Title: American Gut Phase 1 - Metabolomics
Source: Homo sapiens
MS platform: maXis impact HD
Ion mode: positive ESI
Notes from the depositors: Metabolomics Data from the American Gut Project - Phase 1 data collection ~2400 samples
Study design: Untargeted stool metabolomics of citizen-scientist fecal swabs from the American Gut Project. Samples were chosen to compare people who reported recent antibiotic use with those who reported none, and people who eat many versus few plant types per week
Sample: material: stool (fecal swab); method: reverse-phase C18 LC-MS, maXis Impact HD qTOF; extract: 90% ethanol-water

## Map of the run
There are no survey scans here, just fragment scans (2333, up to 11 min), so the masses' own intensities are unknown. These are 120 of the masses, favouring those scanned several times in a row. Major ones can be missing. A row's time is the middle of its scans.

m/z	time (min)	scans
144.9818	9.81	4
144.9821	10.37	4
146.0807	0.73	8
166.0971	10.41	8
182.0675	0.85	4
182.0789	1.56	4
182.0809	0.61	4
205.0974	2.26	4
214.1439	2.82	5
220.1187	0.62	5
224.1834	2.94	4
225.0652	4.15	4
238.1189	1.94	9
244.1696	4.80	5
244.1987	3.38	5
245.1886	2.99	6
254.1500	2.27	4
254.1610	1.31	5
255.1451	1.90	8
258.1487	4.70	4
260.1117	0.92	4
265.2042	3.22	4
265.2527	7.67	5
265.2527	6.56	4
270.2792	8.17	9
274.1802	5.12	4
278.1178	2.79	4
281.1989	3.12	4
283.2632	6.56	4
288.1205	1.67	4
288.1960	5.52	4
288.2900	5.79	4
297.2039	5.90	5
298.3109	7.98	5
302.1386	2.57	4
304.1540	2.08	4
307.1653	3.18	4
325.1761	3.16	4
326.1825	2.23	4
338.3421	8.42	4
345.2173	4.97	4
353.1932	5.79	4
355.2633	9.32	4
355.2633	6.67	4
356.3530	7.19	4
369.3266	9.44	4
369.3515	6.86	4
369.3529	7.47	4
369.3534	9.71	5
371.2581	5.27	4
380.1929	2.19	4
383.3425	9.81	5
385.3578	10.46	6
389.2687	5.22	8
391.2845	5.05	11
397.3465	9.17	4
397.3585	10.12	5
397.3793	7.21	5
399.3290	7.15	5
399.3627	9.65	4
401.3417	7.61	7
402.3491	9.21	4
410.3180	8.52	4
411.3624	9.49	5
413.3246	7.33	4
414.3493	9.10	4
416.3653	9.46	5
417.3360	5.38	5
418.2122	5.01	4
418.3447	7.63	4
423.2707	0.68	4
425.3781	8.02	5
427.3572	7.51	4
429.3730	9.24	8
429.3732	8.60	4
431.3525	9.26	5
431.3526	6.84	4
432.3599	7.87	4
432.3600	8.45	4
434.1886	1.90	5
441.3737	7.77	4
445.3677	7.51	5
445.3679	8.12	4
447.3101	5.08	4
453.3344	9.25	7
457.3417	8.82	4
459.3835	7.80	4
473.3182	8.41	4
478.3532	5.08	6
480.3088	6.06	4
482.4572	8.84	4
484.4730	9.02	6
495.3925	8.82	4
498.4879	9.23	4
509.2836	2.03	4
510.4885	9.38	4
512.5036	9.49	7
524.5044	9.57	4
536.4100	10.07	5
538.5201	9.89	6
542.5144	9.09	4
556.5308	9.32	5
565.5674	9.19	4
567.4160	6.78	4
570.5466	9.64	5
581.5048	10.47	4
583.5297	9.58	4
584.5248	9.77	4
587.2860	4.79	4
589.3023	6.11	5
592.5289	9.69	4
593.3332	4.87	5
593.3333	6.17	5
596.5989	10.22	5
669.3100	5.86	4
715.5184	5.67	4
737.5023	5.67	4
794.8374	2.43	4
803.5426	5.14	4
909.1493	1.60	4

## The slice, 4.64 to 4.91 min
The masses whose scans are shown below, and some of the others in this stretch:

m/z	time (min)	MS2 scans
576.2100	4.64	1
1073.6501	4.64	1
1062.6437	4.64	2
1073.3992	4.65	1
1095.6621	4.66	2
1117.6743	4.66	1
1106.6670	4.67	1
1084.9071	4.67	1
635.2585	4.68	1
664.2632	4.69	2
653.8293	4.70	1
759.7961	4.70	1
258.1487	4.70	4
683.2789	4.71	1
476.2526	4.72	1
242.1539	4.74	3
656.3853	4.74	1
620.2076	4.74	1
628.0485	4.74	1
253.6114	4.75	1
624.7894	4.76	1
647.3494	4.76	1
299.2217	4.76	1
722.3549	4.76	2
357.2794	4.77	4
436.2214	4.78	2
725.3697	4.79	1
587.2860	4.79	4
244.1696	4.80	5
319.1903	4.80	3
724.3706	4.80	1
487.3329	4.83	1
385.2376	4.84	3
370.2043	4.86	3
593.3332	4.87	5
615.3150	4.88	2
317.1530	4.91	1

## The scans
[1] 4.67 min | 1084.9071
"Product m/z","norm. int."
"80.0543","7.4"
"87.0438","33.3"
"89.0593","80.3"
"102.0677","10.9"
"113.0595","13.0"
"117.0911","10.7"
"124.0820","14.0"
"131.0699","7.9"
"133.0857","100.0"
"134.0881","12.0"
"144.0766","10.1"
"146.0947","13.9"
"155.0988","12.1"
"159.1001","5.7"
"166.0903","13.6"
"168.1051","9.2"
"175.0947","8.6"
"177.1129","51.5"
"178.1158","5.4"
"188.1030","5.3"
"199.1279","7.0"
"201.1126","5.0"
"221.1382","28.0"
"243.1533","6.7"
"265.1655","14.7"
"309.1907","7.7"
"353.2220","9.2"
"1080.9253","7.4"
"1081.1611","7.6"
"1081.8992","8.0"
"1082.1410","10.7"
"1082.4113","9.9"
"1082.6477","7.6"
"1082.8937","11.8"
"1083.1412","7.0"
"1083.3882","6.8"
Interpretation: Small ions: 144.0766 C5H10N3O2+, 131.0699 C6H11O3+, 117.0911 C6H13O2+, 113.0595 C6H9O2+, 89.0593 C4H9O2+, 87.0438 C4H7O2+. Often a marker: 89.0593 (polyethylene glycol unit); isomers are possible. No confident formula. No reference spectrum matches.

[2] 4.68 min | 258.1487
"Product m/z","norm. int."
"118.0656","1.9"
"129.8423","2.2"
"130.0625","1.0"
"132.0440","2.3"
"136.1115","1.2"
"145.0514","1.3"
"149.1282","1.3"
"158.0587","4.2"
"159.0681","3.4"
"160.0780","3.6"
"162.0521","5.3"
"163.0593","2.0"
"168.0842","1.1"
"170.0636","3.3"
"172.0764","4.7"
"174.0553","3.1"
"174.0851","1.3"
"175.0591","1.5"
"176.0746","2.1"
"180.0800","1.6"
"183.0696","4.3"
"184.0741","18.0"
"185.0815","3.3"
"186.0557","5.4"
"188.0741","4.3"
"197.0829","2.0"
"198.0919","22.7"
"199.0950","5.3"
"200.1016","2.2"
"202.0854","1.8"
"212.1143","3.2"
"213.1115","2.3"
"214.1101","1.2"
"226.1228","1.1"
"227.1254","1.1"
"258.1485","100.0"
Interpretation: Small ions: 149.1282 C6H17N2O2+, 136.1115 C9H14N+, 118.0656 C8H8N+. No confident formula. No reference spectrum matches.

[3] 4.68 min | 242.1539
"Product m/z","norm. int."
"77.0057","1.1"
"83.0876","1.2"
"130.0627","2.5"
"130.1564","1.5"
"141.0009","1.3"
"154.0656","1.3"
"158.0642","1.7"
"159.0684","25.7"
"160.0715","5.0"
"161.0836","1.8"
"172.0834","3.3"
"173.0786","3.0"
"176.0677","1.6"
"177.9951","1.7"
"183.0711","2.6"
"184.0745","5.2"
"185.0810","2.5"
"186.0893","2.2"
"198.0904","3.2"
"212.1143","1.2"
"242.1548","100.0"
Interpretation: Composition C16H20NO+; not identified further. A better scan would help confirm this.
Annotated peaks:
- 154.0656 C11H8N+ (C5H12O lost)
- 159.0684 C10H9NO+•
- 198.0904 C13H12NO+ (C3H8 lost)
- 242.1548 C16H20NO+ (precursor)

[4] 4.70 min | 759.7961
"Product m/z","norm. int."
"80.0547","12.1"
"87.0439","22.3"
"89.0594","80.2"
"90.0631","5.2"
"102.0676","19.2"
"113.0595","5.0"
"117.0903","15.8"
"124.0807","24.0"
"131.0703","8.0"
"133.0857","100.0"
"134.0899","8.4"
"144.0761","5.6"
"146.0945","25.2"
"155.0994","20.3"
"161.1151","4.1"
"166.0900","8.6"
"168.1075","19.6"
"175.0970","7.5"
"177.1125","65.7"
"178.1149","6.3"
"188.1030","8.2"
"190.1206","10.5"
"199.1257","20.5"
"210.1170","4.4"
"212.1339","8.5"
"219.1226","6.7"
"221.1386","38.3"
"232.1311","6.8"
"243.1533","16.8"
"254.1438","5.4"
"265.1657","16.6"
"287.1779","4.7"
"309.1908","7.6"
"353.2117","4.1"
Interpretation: Small ions: 144.0761 C5H10N3O2+, 131.0703 C6H11O3+, 113.0595 C6H9O2+, 89.0594 C4H9O2+, 87.0439 C4H7O2+. Often a marker: 89.0594 (polyethylene glycol unit); isomers are possible. No confident formula. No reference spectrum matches.

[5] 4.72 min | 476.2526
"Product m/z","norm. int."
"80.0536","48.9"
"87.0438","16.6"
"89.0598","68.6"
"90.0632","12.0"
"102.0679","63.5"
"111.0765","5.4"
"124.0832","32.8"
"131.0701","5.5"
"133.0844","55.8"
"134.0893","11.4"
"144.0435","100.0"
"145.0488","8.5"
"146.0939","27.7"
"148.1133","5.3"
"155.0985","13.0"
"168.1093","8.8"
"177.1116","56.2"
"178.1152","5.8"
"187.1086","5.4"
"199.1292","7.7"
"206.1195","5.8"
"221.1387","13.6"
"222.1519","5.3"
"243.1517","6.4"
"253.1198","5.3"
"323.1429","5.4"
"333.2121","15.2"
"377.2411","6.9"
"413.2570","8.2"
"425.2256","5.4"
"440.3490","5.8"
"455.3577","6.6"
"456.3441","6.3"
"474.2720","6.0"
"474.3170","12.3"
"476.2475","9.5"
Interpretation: Small ions: 131.0701 C6H11O3+, 89.0598 C4H9O2+, 87.0438 C4H7O2+. Often a marker: 89.0598 (polyethylene glycol unit); isomers are possible. No confident formula. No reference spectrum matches.

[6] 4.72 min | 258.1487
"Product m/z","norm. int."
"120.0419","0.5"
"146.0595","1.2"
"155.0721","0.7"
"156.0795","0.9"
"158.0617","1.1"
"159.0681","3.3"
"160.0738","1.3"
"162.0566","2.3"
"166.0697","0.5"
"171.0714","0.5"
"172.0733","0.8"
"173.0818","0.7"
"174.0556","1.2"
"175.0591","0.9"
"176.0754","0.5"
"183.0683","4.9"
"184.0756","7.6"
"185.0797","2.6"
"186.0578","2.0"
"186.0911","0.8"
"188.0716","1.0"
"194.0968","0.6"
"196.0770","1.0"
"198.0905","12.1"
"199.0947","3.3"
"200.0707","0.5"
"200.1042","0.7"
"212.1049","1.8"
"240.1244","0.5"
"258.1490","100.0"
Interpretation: Tentative formulas, best first: C16H20NO2+ 0.86. If right, neutral C16H19NO2, [M+H]+. Assuming C16H20NO2+: assigned ions: 200.0707 C12H10NO2+, 198.0905 C13H12NO+, 194.0968 C14H12N+, 186.0911 C12H12NO+, 184.0756 C12H10NO+, 174.0556 C10H8NO2+, 146.0595 C9H8NO+. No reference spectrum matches.

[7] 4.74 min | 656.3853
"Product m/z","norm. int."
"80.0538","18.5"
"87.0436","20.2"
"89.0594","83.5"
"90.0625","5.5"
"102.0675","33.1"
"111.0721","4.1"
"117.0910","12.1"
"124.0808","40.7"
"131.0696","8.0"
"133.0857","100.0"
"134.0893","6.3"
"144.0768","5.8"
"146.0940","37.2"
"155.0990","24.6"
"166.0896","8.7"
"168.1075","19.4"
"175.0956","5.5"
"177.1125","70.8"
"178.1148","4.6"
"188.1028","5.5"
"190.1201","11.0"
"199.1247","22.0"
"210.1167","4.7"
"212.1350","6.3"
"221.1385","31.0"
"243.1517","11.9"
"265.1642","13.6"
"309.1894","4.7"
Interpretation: Small ions: 144.0768 C5H10N3O2+, 117.0910 C6H13O2+, 89.0594 C4H9O2+, 87.0436 C4H7O2+. Often a marker: 89.0594 (polyethylene glycol unit); isomers are possible. No confident formula. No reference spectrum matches.

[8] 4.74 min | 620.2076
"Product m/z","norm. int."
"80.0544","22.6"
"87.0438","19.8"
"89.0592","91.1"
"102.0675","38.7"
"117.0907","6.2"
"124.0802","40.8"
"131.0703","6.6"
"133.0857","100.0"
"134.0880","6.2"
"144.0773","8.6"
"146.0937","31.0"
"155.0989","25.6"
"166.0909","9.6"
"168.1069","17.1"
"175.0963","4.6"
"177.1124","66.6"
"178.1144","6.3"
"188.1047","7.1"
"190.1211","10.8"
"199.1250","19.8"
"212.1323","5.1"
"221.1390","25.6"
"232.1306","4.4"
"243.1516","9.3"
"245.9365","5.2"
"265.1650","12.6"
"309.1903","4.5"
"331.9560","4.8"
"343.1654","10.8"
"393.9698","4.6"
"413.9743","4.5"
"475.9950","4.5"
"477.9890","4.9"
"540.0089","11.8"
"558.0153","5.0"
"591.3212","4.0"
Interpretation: Small ions: 131.0703 C6H11O3+, 117.0907 C6H13O2+, 89.0592 C4H9O2+, 87.0438 C4H7O2+. Often a marker: 89.0592 (polyethylene glycol unit); isomers are possible. No confident formula. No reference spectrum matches.

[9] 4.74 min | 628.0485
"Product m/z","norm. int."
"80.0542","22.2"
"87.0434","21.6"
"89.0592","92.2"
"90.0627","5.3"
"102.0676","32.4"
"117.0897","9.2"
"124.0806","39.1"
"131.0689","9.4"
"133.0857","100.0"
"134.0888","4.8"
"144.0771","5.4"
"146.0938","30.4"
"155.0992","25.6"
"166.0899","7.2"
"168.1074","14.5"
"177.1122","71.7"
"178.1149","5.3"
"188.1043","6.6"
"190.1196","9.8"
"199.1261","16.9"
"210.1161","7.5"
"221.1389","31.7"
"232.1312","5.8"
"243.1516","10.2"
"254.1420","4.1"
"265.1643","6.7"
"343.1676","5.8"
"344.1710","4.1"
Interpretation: Small ions: 89.0592 C4H9O2+, 87.0434 C4H7O2+. Often a marker: 89.0592 (polyethylene glycol unit); isomers are possible. No confident formula. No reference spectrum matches.

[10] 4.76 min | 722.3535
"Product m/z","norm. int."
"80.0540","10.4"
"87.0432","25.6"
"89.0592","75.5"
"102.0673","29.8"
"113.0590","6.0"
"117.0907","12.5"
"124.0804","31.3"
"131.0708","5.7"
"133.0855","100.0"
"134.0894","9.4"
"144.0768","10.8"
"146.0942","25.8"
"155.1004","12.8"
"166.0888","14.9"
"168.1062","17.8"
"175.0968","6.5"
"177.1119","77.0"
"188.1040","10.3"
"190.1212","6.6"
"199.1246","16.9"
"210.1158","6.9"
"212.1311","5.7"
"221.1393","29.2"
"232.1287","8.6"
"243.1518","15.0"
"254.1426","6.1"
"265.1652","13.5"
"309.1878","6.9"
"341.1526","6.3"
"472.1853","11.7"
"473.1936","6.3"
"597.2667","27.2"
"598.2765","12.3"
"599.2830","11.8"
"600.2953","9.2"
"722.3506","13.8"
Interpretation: Small ions: 144.0768 C5H10N3O2+, 117.0907 C6H13O2+, 89.0592 C4H9O2+. Often a marker: 89.0592 (polyethylene glycol unit); isomers are possible. No confident formula. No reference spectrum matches.

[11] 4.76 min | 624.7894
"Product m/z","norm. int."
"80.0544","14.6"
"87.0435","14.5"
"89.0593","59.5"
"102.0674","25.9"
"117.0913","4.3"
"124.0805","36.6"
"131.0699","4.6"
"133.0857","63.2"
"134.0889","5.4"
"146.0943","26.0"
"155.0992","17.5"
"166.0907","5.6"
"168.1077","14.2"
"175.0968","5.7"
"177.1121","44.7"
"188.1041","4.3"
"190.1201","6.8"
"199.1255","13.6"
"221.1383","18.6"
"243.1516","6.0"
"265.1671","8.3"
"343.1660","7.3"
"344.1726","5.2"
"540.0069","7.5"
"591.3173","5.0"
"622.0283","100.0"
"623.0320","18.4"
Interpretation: Small ions: 89.0593 C4H9O2+, 87.0435 C4H7O2+. Often a marker: 89.0593 (polyethylene glycol unit); isomers are possible. No confident formula. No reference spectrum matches.

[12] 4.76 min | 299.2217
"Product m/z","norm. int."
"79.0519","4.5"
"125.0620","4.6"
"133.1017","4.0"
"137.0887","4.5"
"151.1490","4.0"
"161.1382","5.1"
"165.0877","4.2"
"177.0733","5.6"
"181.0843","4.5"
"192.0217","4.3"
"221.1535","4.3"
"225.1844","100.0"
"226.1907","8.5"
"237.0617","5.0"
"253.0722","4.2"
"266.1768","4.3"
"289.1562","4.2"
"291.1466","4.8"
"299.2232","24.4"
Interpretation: Tentative composition C17H31O4+.
Annotated peaks:
- 221.1535 C14H21O2+
- 225.1844 C14H25O2+ (C3H6O2 lost)
- 299.2232 C17H31O4+ (precursor)

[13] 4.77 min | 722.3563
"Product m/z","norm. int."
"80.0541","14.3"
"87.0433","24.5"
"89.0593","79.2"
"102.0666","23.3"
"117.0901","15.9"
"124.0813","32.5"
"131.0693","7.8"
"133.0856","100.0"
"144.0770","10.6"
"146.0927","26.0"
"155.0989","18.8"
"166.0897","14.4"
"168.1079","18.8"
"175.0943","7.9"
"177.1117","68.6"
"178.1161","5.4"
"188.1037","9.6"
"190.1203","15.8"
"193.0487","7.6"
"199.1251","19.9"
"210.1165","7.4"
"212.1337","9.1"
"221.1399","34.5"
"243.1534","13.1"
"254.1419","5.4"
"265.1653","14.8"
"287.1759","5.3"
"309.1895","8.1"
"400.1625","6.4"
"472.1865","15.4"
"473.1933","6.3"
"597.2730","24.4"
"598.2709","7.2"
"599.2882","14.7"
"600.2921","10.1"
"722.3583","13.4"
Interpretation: Small ions: 89.0593 C4H9O2+, 87.0433 C4H7O2+. Often a marker: 89.0593 (polyethylene glycol unit); isomers are possible. No confident formula. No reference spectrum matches.

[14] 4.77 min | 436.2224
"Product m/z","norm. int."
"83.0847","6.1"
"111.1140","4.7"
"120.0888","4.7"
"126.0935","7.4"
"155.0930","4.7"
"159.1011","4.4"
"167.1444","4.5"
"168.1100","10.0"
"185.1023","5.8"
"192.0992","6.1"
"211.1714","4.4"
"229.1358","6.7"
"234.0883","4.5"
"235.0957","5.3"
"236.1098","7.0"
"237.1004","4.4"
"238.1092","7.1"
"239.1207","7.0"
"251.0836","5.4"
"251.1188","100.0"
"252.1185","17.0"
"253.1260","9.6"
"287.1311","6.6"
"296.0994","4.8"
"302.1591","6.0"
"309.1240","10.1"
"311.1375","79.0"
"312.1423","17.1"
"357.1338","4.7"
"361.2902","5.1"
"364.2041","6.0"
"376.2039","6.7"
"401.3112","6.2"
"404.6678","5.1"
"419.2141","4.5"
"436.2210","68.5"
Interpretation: Tentative composition C25H30N3O4+.

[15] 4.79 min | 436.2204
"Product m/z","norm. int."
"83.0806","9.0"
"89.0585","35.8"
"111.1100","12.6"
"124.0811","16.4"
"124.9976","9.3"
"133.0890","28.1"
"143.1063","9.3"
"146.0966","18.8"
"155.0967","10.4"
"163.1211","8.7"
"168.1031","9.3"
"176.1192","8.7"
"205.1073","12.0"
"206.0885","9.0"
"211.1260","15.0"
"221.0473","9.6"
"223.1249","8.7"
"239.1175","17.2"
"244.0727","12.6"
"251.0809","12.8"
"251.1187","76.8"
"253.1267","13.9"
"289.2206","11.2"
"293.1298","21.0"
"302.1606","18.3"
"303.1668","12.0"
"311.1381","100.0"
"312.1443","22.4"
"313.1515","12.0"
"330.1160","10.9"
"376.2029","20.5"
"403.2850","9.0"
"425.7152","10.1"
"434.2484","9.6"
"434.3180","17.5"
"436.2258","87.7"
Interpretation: Small ions: 146.0966 C10H12N+, 143.1063 C8H15O2+. No confident formula. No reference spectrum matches.

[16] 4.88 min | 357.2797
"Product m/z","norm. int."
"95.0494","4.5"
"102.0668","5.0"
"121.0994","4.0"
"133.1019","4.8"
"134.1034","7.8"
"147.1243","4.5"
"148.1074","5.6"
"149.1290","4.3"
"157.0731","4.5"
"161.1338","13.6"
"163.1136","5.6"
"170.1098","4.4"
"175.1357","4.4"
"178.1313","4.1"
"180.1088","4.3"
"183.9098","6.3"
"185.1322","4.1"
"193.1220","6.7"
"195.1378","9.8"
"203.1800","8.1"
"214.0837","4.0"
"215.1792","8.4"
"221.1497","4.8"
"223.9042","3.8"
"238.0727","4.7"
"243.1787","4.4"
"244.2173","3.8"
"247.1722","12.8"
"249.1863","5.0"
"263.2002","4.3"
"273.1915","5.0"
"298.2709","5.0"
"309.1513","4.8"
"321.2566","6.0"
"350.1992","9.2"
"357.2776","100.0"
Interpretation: Composition C24H37O2+; not identified further. A better scan would help confirm this.

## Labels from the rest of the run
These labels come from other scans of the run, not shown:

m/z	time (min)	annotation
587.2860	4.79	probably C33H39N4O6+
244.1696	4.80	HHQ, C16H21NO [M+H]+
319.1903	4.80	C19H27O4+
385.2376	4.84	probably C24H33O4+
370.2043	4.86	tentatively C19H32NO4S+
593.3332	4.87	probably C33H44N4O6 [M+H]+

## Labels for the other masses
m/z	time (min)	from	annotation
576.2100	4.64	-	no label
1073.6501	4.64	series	likely an ethoxylated polymer, in a series with steps of C2H4O
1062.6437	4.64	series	likely an ethoxylated polymer, in a series with steps of C2H4O
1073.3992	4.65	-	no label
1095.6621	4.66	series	likely an ethoxylated polymer, in a series with steps of C2H4O
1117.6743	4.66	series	likely an ethoxylated polymer, in a series with steps of C2H4O
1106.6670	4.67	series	likely an ethoxylated polymer, in a series with steps of C2H4O
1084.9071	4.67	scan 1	no label
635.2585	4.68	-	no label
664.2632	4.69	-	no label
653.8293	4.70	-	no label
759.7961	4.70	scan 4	no label
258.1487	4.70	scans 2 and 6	no label
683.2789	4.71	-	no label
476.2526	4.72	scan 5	no label
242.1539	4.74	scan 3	probably C16H20NO+
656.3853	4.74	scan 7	no label
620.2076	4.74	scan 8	no label
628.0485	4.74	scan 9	no label
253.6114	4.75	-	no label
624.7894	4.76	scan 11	no label
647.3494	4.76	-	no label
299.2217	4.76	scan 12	tentatively C17H31O4+
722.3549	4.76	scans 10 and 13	no label
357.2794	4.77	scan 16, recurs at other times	probably C24H37O2+ (perhaps background, or a peak's tail)
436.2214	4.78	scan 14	tentatively C25H30N3O4+
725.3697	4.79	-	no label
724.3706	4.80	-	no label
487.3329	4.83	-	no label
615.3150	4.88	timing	probably [M+Na]+ of the molecule that gives 593.3332 (C33H44N4O6)
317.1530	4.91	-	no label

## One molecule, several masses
- At 4.87 min, 2 masses probably come from one molecule, C33H44N4O6: 593.3332 [M+H]+ and 615.3150 [M+Na]+.